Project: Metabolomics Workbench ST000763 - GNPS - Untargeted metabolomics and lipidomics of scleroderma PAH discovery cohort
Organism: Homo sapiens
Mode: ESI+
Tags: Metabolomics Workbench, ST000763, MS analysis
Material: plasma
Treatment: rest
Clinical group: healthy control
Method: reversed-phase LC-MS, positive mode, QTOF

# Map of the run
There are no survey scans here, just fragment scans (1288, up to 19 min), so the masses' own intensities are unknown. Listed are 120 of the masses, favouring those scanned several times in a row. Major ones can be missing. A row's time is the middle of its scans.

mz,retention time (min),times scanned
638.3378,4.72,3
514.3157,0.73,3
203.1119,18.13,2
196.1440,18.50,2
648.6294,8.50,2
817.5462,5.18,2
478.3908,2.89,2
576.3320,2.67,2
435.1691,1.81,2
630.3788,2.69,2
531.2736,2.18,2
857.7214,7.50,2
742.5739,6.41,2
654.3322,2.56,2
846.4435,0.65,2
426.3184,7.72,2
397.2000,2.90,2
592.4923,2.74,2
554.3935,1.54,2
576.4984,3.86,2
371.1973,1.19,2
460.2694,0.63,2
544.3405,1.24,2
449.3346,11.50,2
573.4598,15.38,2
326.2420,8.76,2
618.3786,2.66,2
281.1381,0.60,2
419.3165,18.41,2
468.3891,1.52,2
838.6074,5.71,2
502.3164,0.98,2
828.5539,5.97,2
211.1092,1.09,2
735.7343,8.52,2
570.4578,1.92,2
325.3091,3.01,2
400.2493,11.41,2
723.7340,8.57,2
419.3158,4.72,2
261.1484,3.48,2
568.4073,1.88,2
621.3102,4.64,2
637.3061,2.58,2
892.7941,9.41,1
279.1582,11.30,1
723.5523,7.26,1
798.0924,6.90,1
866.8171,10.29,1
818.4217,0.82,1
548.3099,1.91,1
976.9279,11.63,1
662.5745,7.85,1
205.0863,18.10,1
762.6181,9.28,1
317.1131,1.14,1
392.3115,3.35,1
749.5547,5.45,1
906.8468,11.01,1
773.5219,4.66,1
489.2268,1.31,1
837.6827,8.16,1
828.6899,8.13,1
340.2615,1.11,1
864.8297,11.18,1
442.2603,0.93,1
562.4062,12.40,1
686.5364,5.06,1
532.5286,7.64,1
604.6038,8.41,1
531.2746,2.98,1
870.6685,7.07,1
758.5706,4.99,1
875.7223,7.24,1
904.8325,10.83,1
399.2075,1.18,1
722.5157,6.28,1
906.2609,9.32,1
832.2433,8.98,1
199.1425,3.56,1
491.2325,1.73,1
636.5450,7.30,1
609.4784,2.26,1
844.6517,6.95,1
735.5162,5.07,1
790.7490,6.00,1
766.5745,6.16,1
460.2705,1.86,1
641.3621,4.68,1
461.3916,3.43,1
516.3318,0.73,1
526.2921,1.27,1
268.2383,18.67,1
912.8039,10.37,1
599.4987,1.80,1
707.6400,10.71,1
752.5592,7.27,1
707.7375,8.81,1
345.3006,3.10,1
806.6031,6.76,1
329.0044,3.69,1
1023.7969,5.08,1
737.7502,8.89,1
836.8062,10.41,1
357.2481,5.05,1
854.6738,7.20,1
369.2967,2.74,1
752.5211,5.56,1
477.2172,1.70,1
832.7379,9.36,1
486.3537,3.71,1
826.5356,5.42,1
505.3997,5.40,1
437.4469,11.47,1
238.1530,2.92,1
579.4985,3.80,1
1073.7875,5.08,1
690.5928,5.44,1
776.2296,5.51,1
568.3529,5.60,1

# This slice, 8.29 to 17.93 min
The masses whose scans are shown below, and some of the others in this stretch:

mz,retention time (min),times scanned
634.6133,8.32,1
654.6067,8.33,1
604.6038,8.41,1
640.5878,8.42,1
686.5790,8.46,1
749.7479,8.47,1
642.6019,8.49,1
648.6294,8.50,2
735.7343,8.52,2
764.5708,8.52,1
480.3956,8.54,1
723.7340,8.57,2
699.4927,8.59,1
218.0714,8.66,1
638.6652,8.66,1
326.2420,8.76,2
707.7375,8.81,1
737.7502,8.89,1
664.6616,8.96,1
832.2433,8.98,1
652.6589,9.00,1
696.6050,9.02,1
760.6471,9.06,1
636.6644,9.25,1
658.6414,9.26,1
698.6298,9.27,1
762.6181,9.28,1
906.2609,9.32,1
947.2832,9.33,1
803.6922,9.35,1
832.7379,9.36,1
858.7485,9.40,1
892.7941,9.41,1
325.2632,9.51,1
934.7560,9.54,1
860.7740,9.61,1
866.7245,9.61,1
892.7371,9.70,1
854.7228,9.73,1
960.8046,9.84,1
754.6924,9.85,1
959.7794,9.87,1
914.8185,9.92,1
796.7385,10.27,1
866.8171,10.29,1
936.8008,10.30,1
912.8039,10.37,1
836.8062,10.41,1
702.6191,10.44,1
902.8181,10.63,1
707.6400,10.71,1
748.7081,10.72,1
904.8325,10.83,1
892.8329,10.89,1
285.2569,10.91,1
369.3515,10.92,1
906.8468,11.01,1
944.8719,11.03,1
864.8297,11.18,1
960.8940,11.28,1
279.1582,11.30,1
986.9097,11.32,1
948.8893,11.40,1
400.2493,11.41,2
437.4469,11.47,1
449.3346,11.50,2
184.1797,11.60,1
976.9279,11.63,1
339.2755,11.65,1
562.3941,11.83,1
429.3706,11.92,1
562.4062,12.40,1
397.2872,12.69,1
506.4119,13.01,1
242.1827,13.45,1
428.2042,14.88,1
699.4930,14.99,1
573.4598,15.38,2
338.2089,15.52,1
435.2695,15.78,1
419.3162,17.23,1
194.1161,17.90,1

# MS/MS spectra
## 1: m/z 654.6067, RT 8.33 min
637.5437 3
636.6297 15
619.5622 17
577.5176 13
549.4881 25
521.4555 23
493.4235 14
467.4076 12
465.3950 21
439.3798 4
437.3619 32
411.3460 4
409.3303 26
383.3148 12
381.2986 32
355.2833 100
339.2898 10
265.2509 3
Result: Ion formula probably C40H80NO5+. This scan alone may not settle the call.

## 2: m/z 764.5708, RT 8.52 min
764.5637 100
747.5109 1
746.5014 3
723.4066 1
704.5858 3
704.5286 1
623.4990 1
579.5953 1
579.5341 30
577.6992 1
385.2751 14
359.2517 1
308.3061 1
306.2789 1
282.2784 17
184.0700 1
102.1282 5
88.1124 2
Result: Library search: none. No formula scored well. Low-mass fragments fit 102.1282 C6H16N+, 88.1124 C5H14N+.

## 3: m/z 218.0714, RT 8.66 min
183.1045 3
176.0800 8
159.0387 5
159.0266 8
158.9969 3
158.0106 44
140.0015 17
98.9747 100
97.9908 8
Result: Likely calcium adduct ion: CaC7H16NO4+.

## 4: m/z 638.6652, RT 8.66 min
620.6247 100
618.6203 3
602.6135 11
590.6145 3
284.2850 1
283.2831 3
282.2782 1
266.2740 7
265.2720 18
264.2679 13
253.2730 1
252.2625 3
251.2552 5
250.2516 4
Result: Likely inorganic or metal-containing ion.

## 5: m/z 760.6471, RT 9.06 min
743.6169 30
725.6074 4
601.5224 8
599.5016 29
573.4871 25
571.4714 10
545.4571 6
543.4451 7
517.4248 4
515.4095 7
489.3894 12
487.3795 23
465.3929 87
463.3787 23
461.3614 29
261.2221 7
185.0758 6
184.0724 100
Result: [M+NH4]+ of TG 44:4, C47H82O6 (rule-based lipid annotation).
Peaks:
  261.2221 C18H29O+
  461.3614 C29H49O4+
  463.3787 C29H51O4+
  465.3929 C29H53O4+
  487.3795 C31H51O4+
  515.4095 C33H55O4+
  517.4248 C33H57O4+
  545.4571 C35H61O4+
  571.4714 C37H63O4+
  573.4871 C37H65O4+
  599.5016 C39H67O4+
  601.5224 C39H69O4+
  725.6074 C47H81O5+ (H2O + NH3 lost)
  743.6169 C47H83O6+ (NH3 lost)

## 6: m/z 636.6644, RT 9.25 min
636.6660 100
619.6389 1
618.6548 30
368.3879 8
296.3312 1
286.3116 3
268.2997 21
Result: The ion is C42H86NO2+.
Peaks:
  268.2997 C18H38N+
  286.3116 C18H40NO+
  368.3879 C24H50NO+
  618.6548 C42H84NO+ (H2O lost)
  636.6660 C42H86NO2+ precursor

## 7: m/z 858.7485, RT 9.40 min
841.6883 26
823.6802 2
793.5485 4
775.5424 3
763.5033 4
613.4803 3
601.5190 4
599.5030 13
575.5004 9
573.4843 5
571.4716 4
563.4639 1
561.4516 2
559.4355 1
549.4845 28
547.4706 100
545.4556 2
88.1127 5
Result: C54H100NO6+; most likely C54H96O6 as [M+NH4]+. No structure assigned. Class: Glycerolipids.
Peaks:
  547.4706 C35H63O4+
  571.4716 C37H63O4+
  599.5030 C39H67O4+

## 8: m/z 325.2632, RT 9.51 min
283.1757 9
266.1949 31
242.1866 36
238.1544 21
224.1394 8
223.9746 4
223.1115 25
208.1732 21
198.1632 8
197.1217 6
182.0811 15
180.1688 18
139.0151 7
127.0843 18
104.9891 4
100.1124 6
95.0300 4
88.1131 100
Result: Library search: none. No formula scored well. Low-mass fragments fit 100.1124 C6H14N+, 88.1131 C5H14N+.

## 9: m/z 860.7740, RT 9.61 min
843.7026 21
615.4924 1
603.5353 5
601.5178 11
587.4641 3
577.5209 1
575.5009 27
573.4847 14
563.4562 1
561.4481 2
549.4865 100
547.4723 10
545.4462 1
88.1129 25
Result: The ion is C54H102NO6+. Class: Glycerolipids.
Peaks:
  547.4723 C35H63O4+
  549.4865 C35H65O4+
  575.5009 C37H67O4+
  601.5178 C39H69O4+
  603.5353 C39H71O4+

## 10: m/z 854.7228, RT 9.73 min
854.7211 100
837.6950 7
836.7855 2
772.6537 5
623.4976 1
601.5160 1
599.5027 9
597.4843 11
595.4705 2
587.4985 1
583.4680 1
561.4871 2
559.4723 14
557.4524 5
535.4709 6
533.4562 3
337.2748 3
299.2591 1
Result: [M+NH4]+ of TG 51:6, C54H92O6 (rule-based lipid annotation). Only the total of carbons and double bonds is known.
Peaks:
  299.2591 C18H35O3+
  337.2748 C21H37O3+
  533.4562 C34H61O4+
  535.4709 C34H63O4+
  559.4723 C36H63O4+
  561.4871 C36H65O4+
  595.4705 C39H63O4+
  599.5027 C39H67O4+
  837.6950 C54H93O6+ (NH3 lost)
  854.7211 C54H96NO6+ precursor

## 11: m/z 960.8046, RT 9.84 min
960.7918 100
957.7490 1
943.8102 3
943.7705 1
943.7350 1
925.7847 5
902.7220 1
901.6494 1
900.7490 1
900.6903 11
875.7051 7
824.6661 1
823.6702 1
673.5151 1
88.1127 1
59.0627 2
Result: The ion is C60H107NNaO6+. Another ion of the same compound would help confirm this.

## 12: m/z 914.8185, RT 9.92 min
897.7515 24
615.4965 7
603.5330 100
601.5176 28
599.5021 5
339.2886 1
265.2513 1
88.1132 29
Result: The ion is C58H108NO6+. Class: Glycerolipids.
Peaks:
  599.5021 C39H67O4+
  601.5176 C39H69O4+
  603.5330 C39H71O4+
  615.4965 C39H67O5+

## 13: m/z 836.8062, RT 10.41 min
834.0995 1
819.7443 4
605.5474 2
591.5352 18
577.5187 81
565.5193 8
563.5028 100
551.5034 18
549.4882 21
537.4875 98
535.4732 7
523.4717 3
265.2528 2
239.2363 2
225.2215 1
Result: Ion formula probably C53H106NO5+.

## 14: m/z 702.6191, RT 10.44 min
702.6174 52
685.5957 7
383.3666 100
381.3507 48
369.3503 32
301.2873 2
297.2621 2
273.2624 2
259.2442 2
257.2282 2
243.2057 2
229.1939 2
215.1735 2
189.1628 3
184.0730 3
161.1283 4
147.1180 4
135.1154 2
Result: [M+NH4]+ of C48H76O2; a weak lead is SE 28:1/20:5, CCC=CCC=CCC=CCC=CCC=CCCCC(=O)OC1CCC2(C)C(=CCC3C2CCC2(C)C(C(C)CCC(C)C(C)C)CCC32)C1 or something close to it. Class: Steroids and steroid derivatives.
Peaks:
  369.3503 C27H45+
  381.3507 C28H45+
  383.3666 C28H47+
  685.5957 C48H77O2+ (NH3 lost)
  702.6174 C48H80NO2+ precursor

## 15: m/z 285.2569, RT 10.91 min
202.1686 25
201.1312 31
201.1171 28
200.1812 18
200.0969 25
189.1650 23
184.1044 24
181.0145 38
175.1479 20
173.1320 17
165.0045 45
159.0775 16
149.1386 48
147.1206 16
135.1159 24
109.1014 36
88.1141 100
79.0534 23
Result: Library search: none. No formula scored well. Low-mass fragments fit 173.1320 C13H17+, 109.1014 C8H13+, 79.0534 C6H7+.

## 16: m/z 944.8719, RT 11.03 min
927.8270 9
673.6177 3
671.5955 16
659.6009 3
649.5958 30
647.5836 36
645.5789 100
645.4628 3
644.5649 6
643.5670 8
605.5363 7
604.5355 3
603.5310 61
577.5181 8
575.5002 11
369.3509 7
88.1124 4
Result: Ion formula probably C60H114NO6+.
Peaks:
  369.3509 C27H45+
  577.5181 C37H69O4+
  643.5670 C42H75O4+
  644.5649 C41H74NO4+
  645.5789 C42H77O4+
  647.5836 C41H77NO4+•
  671.5955 C44H79O4+

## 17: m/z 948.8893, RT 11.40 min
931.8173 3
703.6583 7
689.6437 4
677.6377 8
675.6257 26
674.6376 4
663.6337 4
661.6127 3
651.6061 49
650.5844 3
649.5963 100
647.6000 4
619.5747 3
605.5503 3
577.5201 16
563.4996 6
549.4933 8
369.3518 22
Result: Ion formula probably C60H118NO6+. This scan alone may not settle the call.

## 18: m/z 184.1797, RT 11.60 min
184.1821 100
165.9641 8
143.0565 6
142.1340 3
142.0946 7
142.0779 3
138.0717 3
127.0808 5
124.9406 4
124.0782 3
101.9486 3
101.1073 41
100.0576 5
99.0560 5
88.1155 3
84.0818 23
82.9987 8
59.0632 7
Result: Ion formula probably C10H22N3+. Another ion of the same compound would help confirm this.
Peaks:
  84.0818 C5H10N+
  101.1073 C5H13N2+ (C5H9N lost)
  142.1340 C7H16N3+ (C3H6 lost)
  184.1821 C10H22N3+ precursor

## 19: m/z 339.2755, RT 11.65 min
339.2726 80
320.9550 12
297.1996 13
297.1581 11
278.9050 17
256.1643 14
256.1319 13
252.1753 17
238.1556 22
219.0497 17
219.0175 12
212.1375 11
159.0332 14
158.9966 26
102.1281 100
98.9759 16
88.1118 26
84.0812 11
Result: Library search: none. No formula scored well. Low-mass fragments fit 102.1281 C6H16N+, 88.1118 C5H14N+, 84.0812 C5H10N+.

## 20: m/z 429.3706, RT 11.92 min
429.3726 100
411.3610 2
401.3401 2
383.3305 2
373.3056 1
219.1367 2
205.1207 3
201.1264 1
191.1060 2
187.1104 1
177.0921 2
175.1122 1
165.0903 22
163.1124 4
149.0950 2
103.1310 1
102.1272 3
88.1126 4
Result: The ion is C29H49O2+. Class: Prenol lipids.
Ranked candidates for C29H48O2 [M+H]+:
  Cc1c(C)c2c(c(C)c1O)CCC(C)(C=CCC(C)CCCC(C)CCCC(C)C)O2, p=0.26
  other, p=0.74
Peaks:
  163.1124 C11H15O+
  165.0903 C10H13O2+
  175.1122 C12H15O+
  177.0921 C11H13O2+
  191.1060 C12H15O2+
  383.3305 C27H43O+ (C2H6O lost)
  401.3401 C27H45O2+ (C2H4 lost)
  411.3610 C29H47O+ (H2O lost)
  429.3726 C29H49O2+ precursor

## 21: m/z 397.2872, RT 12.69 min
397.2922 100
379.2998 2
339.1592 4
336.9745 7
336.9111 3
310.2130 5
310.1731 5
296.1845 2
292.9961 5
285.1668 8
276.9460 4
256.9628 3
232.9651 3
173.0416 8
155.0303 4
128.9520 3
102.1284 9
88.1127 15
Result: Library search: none. No formula scored well. Low-mass fragments fit 102.1284 C6H16N+, 88.1127 C5H14N+.

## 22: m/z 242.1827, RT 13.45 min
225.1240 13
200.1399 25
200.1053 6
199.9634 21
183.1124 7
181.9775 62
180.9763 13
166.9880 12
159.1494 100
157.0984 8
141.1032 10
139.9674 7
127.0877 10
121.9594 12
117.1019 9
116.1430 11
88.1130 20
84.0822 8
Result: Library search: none. No formula scored well. Low-mass fragments fit 117.1019 C5H13N2O+, 116.1430 C7H18N+.

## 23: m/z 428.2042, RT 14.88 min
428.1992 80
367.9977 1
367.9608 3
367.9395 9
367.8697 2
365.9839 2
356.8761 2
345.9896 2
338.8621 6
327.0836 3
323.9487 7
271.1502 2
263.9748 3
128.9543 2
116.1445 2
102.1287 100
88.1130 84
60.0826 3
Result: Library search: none. Ranked ion formulas (unconfirmed): C17H35NO9P+ 0.31. Low-mass fragments fit 102.1287 C6H16N+, 88.1130 C5H14N+.

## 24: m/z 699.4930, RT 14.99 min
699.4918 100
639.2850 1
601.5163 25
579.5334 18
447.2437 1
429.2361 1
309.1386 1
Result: C37H73NaO8P+; most likely C37H73O8P as [M+Na]+. No structure assigned. Class: Glycerophospholipids.
Peaks:
  579.5334 C35H72NaO4+
  601.5163 C37H70NaO4+ (H3PO4 lost)
  699.4918 C37H73NaO8P+ precursor

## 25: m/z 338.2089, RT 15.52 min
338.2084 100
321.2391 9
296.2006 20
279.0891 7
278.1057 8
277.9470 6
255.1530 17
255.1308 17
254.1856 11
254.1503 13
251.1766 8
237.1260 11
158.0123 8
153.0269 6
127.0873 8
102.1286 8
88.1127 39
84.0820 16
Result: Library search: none. No formula scored well. Low-mass fragments fit 127.0873 C6H11N2O+, 102.1286 C6H16N+, 88.1127 C5H14N+.

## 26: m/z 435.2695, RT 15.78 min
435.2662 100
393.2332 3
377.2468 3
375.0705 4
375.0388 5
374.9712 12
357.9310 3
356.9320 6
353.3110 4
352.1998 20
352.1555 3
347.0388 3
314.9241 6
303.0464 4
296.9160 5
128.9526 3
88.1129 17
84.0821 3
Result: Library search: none. No formula scored well. Low-mass fragments fit 88.1129 C5H14N+.

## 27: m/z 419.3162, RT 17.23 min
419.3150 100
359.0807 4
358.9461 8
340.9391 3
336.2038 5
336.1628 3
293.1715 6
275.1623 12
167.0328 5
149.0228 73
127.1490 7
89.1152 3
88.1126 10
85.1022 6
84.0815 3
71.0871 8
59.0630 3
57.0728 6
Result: The ion is C26H43O4+. Class: Benzene and substituted derivatives.
Ranked candidates for C26H42O4 [M+H]+:
  Diisononyl phthalate, CC(C)CCCCCCOC(=O)c1ccccc1C(=O)OCCCCCCC(C)C, p=0.11
  bis(4,6-dimethylheptyl) benzene-1,2-dicarboxylate, CC(C)CC(C)CCCOC(=O)c1ccccc1C(=O)OCCCC(C)CC(C)C, p=0.09
  bis(3,4,4-trimethylhexyl) benzene-1,2-dicarboxylate, CCC(C)(C)C(C)CCOC(=O)c1ccccc1C(=O)OCCC(C)C(C)(C)CC, p=0.04
  Octyl decyl phthalate, CCCCCCCCCCOC(=O)c1ccccc1C(=O)OCCCCCCCC, p=0.04
  bis(4,5-dimethylheptyl) benzene-1,2-dicarboxylate, CCC(C)C(C)CCCOC(=O)c1ccccc1C(=O)OCCCC(C)C(C)CC, p=0.03
  other, p=0.69
Peaks:
  85.1022 C6H13+
  127.1490 C9H19+
  149.0228 C8H5O3+
  419.3150 C26H43O4+ precursor

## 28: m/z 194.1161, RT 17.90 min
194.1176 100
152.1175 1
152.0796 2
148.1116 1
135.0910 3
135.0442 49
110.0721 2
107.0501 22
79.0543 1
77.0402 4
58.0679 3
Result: The ion is C11H16NO2+.
Peaks:
  107.0501 C7H7O+ (C4H9NO lost)
  135.0442 C8H7O2+ (C3H9N lost)
  194.1176 C11H16NO2+ precursor

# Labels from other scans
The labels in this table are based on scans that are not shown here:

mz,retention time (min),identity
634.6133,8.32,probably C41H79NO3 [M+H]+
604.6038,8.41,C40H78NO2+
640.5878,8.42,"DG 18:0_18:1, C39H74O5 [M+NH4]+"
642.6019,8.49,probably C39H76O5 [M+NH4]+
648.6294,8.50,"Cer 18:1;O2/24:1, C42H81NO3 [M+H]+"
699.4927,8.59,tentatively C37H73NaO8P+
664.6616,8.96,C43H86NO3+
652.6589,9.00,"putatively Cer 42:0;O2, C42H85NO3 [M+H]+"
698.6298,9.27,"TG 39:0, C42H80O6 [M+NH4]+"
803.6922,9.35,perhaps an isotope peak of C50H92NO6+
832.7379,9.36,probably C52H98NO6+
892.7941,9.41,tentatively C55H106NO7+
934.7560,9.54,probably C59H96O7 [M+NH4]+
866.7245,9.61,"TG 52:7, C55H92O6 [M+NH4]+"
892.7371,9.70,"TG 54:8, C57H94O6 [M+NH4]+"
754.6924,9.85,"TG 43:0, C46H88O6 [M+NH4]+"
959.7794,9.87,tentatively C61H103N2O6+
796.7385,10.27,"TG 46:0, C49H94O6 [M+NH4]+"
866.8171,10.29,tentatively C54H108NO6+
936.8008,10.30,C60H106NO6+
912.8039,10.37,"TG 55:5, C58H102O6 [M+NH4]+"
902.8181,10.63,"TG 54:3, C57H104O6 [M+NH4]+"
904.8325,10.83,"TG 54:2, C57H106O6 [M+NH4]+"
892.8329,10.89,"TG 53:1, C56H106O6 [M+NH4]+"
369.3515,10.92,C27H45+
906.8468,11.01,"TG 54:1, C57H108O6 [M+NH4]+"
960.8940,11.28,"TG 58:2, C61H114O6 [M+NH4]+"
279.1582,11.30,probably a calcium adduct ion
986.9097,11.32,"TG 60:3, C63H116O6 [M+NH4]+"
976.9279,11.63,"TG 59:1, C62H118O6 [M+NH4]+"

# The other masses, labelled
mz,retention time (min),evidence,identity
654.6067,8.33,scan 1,tentatively C40H80NO5+
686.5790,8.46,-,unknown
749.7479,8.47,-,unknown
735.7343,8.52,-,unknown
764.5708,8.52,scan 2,unknown
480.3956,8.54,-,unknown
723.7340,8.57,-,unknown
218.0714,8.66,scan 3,probably a calcium adduct ion
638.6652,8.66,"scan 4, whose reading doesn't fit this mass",unknown
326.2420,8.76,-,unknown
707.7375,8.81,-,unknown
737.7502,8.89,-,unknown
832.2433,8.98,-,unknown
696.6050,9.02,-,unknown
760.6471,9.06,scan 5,"TG 44:4, C47H82O6 [M+NH4]+"
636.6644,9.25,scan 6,C42H86NO2+
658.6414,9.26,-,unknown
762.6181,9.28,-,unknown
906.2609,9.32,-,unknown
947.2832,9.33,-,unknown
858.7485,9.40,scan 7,probably C54H96O6 [M+NH4]+
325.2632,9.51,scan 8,unknown
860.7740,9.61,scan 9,C54H102NO6+
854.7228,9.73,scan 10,"TG 51:6, C54H92O6 [M+NH4]+"
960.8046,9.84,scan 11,probably C60H107NNaO6+
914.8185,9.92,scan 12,C58H108NO6+
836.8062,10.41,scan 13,tentatively C53H106NO5+
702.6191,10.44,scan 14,"tentatively SE 28:1/20:5 or an isomer, C48H76O2 [M+NH4]+"
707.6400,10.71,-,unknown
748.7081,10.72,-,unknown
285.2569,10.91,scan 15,unknown
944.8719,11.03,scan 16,tentatively C60H114NO6+
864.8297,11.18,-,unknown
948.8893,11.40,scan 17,tentatively C60H118NO6+
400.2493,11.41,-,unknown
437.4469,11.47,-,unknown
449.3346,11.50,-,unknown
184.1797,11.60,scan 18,tentatively C10H22N3+
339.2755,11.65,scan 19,unknown
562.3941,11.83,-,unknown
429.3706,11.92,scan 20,C29H49O2+
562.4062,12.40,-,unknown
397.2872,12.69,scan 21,unknown
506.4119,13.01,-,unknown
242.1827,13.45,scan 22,unknown
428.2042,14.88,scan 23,unknown
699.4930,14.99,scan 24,probably C37H73O8P [M+Na]+
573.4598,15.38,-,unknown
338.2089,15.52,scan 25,unknown
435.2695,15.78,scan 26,unknown
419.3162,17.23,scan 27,C26H43O4+
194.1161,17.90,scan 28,C11H16NO2+